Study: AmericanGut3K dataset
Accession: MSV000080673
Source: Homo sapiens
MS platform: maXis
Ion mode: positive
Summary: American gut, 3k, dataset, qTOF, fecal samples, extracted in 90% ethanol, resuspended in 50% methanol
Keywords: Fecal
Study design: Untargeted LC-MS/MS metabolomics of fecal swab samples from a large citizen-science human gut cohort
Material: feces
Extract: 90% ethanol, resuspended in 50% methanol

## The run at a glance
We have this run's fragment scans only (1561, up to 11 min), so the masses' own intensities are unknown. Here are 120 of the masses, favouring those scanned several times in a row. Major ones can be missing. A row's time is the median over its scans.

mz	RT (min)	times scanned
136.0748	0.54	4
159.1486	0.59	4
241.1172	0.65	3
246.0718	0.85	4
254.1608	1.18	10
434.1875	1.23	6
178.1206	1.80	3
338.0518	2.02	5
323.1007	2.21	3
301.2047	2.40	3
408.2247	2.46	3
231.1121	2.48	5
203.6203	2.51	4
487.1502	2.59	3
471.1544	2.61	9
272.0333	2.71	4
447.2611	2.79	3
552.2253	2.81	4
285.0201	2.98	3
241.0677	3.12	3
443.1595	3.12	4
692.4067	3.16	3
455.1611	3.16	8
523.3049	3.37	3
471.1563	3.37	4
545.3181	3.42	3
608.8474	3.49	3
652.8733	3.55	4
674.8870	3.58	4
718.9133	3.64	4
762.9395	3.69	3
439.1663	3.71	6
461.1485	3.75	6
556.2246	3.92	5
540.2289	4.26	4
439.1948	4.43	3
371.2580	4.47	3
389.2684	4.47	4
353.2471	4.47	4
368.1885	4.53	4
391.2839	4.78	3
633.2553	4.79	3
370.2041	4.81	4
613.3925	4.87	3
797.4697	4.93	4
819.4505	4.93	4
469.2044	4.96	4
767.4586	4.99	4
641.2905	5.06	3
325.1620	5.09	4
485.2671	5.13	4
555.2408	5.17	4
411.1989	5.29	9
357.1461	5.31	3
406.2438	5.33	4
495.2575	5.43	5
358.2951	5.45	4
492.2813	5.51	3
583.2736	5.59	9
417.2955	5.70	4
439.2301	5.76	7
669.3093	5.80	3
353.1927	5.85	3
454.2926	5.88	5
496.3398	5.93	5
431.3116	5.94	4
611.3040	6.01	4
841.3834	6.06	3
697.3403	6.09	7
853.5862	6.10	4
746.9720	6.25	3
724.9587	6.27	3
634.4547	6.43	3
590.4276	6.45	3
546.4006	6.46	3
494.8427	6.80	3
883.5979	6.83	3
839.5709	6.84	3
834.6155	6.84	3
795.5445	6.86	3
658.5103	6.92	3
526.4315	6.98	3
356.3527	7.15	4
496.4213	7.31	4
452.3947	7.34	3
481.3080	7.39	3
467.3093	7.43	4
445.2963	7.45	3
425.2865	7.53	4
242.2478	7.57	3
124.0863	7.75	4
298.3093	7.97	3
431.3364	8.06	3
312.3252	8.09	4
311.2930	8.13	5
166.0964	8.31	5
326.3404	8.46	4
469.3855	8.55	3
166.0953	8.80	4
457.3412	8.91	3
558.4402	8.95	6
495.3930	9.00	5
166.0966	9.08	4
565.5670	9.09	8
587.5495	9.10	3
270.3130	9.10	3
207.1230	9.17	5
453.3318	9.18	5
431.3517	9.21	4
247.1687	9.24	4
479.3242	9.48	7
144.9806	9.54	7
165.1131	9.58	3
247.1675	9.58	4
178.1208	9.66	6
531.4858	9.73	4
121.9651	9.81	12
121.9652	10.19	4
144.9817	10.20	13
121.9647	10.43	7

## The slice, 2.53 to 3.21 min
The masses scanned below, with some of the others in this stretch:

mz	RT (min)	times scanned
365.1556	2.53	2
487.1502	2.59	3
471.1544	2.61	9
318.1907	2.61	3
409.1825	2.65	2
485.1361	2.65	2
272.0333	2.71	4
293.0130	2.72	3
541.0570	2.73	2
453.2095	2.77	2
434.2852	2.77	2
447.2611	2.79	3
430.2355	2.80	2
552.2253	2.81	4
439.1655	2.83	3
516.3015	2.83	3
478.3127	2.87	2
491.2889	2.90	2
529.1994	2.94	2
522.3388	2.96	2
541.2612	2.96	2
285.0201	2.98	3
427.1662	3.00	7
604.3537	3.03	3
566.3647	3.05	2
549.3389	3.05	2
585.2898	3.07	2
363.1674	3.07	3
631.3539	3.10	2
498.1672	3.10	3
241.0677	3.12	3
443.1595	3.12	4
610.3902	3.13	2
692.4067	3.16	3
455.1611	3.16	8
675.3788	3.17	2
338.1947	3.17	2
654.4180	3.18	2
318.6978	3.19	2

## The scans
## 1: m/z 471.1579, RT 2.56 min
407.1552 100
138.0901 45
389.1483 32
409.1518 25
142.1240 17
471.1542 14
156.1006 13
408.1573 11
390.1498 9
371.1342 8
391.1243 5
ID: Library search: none. Ranked ion formulas (unconfirmed): C24H27N2O6S+ 0.14.

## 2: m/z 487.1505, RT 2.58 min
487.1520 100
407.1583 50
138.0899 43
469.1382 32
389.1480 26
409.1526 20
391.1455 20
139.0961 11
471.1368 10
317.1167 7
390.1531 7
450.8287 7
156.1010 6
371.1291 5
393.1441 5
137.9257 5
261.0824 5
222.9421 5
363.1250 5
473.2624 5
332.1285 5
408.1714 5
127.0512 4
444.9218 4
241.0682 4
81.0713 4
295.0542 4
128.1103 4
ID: Tentative composition C25H25F2N2O4S+.
Chance of each structure for C25H24F2N2O4S [M+H]+:
- 0.29 CC1OC(=O)C2(S(C)(=O)=O)CC(F)(F)C(C)C(C=Cc3ccc(-c4ccccc4C#N)cn3)C12
- 0.71 none of these
Peak formulas, by exact mass:
- m/z 127.0512 C2H8FN2O3+
- m/z 156.1010 C8H14NO2+
- m/z 469.1382 C25H23F2N2O3S+
- m/z 487.1520 precursor

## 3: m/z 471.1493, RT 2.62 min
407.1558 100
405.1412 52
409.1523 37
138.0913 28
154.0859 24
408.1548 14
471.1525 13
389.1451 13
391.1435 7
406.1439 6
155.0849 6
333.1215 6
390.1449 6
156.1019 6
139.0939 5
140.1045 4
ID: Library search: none. No confident formula. By mass alone: 156.1019 C8H14NO2+, 155.0849 C12H11+.

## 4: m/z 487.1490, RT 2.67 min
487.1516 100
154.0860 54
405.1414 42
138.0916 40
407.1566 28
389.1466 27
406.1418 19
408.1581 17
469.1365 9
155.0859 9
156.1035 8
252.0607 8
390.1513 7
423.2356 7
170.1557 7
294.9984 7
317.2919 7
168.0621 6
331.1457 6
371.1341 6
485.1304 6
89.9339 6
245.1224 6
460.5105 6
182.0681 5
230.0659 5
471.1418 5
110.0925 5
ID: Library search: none. Ranked ion formulas (unconfirmed): C27H23N2O7+ 0.25; C19H27N4O9S+ 0.14. Losses from the precursor: H2O to 469.1365. By mass alone: 155.0859 C12H11+, 138.0916 C8H12NO+.

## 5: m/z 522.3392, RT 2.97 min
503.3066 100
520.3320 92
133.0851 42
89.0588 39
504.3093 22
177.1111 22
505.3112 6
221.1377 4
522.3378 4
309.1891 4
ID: [M+NH4]+ of C22H46O12; best candidate, uncertain: undecaethylene glycol, OCCOCCOCCOCCOCCOCCOCCOCCOCCOCCOCCO. What was isolated is the M+2 isotope of that ion.

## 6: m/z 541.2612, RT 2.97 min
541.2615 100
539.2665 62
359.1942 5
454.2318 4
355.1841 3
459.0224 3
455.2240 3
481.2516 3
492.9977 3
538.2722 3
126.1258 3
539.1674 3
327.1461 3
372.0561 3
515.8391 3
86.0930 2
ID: Tentative composition C22H46KO12+. This scan alone may not settle the call.

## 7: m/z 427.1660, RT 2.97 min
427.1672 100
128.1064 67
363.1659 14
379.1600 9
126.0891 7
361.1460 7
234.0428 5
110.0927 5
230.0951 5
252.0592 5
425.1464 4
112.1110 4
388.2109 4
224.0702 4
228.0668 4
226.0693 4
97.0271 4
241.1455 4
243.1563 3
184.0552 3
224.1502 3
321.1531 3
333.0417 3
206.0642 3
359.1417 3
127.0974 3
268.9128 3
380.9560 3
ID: Tentative composition C17H32ClN2O6S+. This scan alone may not settle the call.
Peak formulas, by exact mass:
- m/z 112.1110 C7H14N+
- m/z 128.1064 C7H14NO+
- m/z 184.0552 C6H15ClNOS+
- m/z 224.1502 C9H22NO5+
- m/z 234.0428 C8H12NO5S+
- m/z 241.1455 C13H22ClN2+
- m/z 359.1417 C13H28ClN2O5S+
- m/z 363.1659 C16H28ClN2O5+
- m/z 379.1600 C16H28ClN2O6+
- m/z 427.1672 precursor

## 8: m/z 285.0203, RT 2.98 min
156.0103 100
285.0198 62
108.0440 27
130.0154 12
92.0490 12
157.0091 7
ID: Likely Sulfachloropyridazine, Nc1ccc(S(=O)(=O)Nc2ccc(Cl)nn2)cc1 (C10H9ClN4O2S, [M+H]+).
Chance of each structure for C10H9ClN4O2S [M+H]+:
- 0.90 Sulfachloropyridazine, Nc1ccc(S(=O)(=O)Nc2ccc(Cl)nn2)cc1
- 0.04 Sulfaclozine, Nc1ccc(S(=O)(=O)Nc2cncc(Cl)n2)cc1
- 0.06 none of these
Peak formulas, by exact mass:
- m/z 92.0490 C6H6N+ (piece *c1ccc(N)cc1)
- m/z 108.0440 C6H6NO+
- m/z 130.0154 C4H5ClN3+ (piece *Nc1ccc(Cl)nn1)
- m/z 156.0103 C6H6NO2S+ (piece *S(=O)(=O)c1ccc(N)cc1)
- m/z 285.0198 precursor

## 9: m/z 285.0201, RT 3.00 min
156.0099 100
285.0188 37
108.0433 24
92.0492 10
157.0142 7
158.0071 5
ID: Likely Sulfachloropyridazine, Nc1ccc(S(=O)(=O)Nc2ccc(Cl)nn2)cc1 (C10H9ClN4O2S, [M+H]+).
Chance of each structure for C10H9ClN4O2S [M+H]+:
- 0.88 Sulfachloropyridazine, Nc1ccc(S(=O)(=O)Nc2ccc(Cl)nn2)cc1
- 0.04 Sulfaclozine, Nc1ccc(S(=O)(=O)Nc2cncc(Cl)n2)cc1
- 0.08 none of these
Peak formulas, by exact mass:
- m/z 92.0492 C6H6N+ (piece *c1ccc(N)cc1)
- m/z 108.0433 C6H6NO+
- m/z 156.0099 C4H4N4OS+•
- m/z 285.0188 precursor

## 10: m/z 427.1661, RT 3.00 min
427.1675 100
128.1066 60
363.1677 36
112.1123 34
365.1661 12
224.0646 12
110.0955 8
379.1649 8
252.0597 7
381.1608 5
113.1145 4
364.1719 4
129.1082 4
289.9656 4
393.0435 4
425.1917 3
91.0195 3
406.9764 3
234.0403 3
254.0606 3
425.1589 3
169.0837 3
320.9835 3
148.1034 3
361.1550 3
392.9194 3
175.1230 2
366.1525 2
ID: Tentative composition C17H32ClN2O6S+. This scan alone may not settle the call.
Peak formulas, by exact mass:
- m/z 110.0955 C7H12N+
- m/z 112.1123 C7H14N+
- m/z 128.1066 C7H14NO+
- m/z 175.1230 C11H15N2+
- m/z 224.0646 C15H12S+•
- m/z 254.0606 C9H17ClNO3S+
- m/z 361.1550 C13H30ClN2O5S+
- m/z 363.1677 C16H28ClN2O5+
- m/z 365.1661 C16H30ClN2O3S+
- m/z 381.1608 C16H30ClN2O4S+
- m/z 427.1675 precursor

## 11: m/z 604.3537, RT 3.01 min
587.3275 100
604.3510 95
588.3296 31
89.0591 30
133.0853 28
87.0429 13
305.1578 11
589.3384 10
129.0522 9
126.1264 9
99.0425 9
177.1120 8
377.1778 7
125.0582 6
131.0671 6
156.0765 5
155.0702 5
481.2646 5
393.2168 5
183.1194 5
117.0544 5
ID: Likely formula C26H50O14 ([M+NH4]+, ion C26H54NO14+).
Chance of each structure for C26H50O14 [M+NH4]+:
- 0.10 OCCOCCOCCOCCOCCOC1COC2C(OCCOCCOCCOCCOCCO)COC12 (in silico)
- 0.04 O=C(CCCCC(=O)OCCOCCOCCOCCOCCO)OCCOCCOCCOCCOCCO (in silico)
- 0.86 none of these
Peak formulas, by exact mass:
- m/z 87.0429 C4H7O2+
- m/z 89.0591 C4H9O2+
- m/z 117.0544 C5H9O3+
- m/z 133.0853 C6H13O3+
- m/z 155.0702 C8H11O3+
- m/z 305.1578 C14H25O7+
- m/z 587.3275 C26H51O14+
- m/z 604.3510 precursor

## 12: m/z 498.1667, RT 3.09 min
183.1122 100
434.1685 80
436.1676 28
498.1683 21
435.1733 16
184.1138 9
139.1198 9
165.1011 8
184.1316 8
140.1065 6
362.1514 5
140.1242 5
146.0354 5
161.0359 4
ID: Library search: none. Ranked ion formulas (unconfirmed): C25H25FN3O7+ 0.17.

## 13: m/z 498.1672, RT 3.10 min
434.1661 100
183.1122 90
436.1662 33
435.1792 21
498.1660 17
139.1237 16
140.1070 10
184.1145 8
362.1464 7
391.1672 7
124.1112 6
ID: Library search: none. No confident formula. By mass alone: 140.1070 C8H14NO+, 124.1112 C8H14N+.

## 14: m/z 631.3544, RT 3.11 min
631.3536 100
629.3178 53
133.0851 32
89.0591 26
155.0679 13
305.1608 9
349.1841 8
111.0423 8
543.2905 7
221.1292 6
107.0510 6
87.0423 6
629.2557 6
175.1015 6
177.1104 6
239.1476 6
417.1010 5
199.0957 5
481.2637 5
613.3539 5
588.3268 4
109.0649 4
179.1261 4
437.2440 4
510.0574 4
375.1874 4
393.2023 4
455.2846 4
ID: Tentative composition C28H55O15+.

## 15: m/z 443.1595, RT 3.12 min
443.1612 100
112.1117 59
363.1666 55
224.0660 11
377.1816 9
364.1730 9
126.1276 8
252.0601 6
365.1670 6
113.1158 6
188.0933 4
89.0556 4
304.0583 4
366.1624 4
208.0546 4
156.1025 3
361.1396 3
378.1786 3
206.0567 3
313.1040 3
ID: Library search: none. No confident formula. By mass alone: 156.1025 C8H14NO2+, 126.1276 C8H16N+, 112.1117 C7H14N+.

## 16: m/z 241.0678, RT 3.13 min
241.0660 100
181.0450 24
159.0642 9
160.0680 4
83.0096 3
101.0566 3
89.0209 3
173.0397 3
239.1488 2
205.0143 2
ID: The ion is C9H14NaO6+. This scan alone may not settle the call.

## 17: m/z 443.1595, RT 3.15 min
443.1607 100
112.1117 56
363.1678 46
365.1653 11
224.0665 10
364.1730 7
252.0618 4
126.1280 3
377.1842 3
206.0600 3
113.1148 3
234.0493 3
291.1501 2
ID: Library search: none. Ranked ion formulas (unconfirmed): C18H27N4O7S+ 0.15. By mass alone: 126.1280 C8H16N+, 112.1117 C7H14N+.

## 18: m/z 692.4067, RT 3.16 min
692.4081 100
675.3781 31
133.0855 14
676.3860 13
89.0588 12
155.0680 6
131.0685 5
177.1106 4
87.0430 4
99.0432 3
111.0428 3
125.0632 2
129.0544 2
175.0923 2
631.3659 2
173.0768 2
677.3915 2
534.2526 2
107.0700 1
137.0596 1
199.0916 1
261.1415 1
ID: Likely formula C30H58O16 ([M+NH4]+, ion C30H62NO16+).
Chance of each structure for C30H58O16 [M+NH4]+:
- 0.08 OCCOCCOCCOCCOCCOCCOC1COC2C(OCCOCCOCCOCCOCCOCCO)COC12 (in silico)
- 0.04 O=C(O)CCCCC(=O)OCCOCCOCCOCCOCCOCCOCCOCCOCCOCCOCCOCCO
- 0.03 O=C(CCCCC(=O)OCCOCCOCCOCCOCCOCCO)OCCOCCOCCOCCOCCOCCO (in silico)
- 0.85 none of these
Peak formulas, by exact mass:
- m/z 87.0430 C4H7O2+
- m/z 89.0588 C4H9O2+
- m/z 99.0432 C5H7O2+
- m/z 107.0700 C4H11O3+
- m/z 111.0428 C6H7O2+
- m/z 129.0544 C6H9O3+
- m/z 133.0855 C6H13O3+
- m/z 137.0596 C8H9O2+
- m/z 675.3781 C30H59O16+
- m/z 692.4081 precursor

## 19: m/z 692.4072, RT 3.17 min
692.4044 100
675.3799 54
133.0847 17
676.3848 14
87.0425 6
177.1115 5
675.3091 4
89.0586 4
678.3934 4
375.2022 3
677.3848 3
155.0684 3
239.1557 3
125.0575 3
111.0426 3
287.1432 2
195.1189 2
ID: Likely formula C30H58O16 ([M+NH4]+, ion C30H62NO16+).
Chance of each structure for C30H58O16 [M+NH4]+:
- 0.08 OCCOCCOCCOCCOCCOCCOC1COC2C(OCCOCCOCCOCCOCCOCCO)COC12 (in silico)
- 0.04 O=C(O)CCCCC(=O)OCCOCCOCCOCCOCCOCCOCCOCCOCCOCCOCCOCCO
- 0.03 O=C(CCCCC(=O)OCCOCCOCCOCCOCCOCCO)OCCOCCOCCOCCOCCOCCO (in silico)
- 0.85 none of these
Peak formulas, by exact mass:
- m/z 89.0586 C4H9O2+
- m/z 133.0847 C6H13O3+
- m/z 287.1432 C21H19O+
- m/z 375.2022 C18H31O8+
- m/z 675.3799 C30H59O16+
- m/z 678.3934 C29H60NO16+
- m/z 692.4044 precursor

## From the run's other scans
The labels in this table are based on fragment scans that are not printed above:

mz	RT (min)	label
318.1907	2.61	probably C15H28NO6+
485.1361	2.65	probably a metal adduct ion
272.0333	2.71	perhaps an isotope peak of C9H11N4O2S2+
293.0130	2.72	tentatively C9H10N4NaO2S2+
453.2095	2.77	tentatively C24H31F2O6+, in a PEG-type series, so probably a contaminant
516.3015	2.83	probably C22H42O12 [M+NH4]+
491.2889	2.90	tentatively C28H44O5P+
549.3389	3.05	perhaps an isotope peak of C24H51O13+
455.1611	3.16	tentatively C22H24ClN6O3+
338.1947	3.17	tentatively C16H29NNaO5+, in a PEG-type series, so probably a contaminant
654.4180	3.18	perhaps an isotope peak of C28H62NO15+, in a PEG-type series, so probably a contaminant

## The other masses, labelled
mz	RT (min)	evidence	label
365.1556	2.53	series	probably an ethoxylated polymer, in a series with steps of C2H4O
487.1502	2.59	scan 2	tentatively C25H25F2N2O4S+
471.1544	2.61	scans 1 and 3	unknown
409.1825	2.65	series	probably an ethoxylated polymer, in a series with steps of C2H4O
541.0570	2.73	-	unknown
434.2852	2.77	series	probably an ethoxylated polymer, in a series with steps of C2H4O
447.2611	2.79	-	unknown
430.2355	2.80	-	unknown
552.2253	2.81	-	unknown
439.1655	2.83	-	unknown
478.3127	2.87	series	probably an ethoxylated polymer, in a series with steps of C2H4O
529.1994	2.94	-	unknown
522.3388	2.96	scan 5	perhaps an isotope peak of C22H50NO12+, in a PEG-type series, so probably a contaminant
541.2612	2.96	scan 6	tentatively C22H46KO12+, in a PEG-type series, so probably a contaminant
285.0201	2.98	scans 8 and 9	likely Sulfachloropyridazine, C10H9ClN4O2S [M+H]+, often an added standard
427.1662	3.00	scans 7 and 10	tentatively C17H32ClN2O6S+
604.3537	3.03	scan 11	probably C26H50O14 [M+NH4]+
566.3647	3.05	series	probably an ethoxylated polymer, in a series with steps of C2H4O
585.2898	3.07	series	probably an ethoxylated polymer, in a series with steps of C2H4O
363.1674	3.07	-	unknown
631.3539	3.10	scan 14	tentatively C28H55O15+
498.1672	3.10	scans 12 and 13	unknown
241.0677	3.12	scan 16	probably C9H14NaO6+
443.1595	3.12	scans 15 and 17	unknown
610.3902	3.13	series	probably an ethoxylated polymer, in a series with steps of C2H4O
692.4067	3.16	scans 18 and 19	probably C30H58O16 [M+NH4]+
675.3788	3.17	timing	probably [M+H]+ of the molecule that gives 692.4067 (C30H58O16)
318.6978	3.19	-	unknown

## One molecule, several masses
- At 3.16 min, 2 masses probably come from one molecule, C30H58O16: 692.4067 [M+NH4]+ and 675.3788 [M+H]+.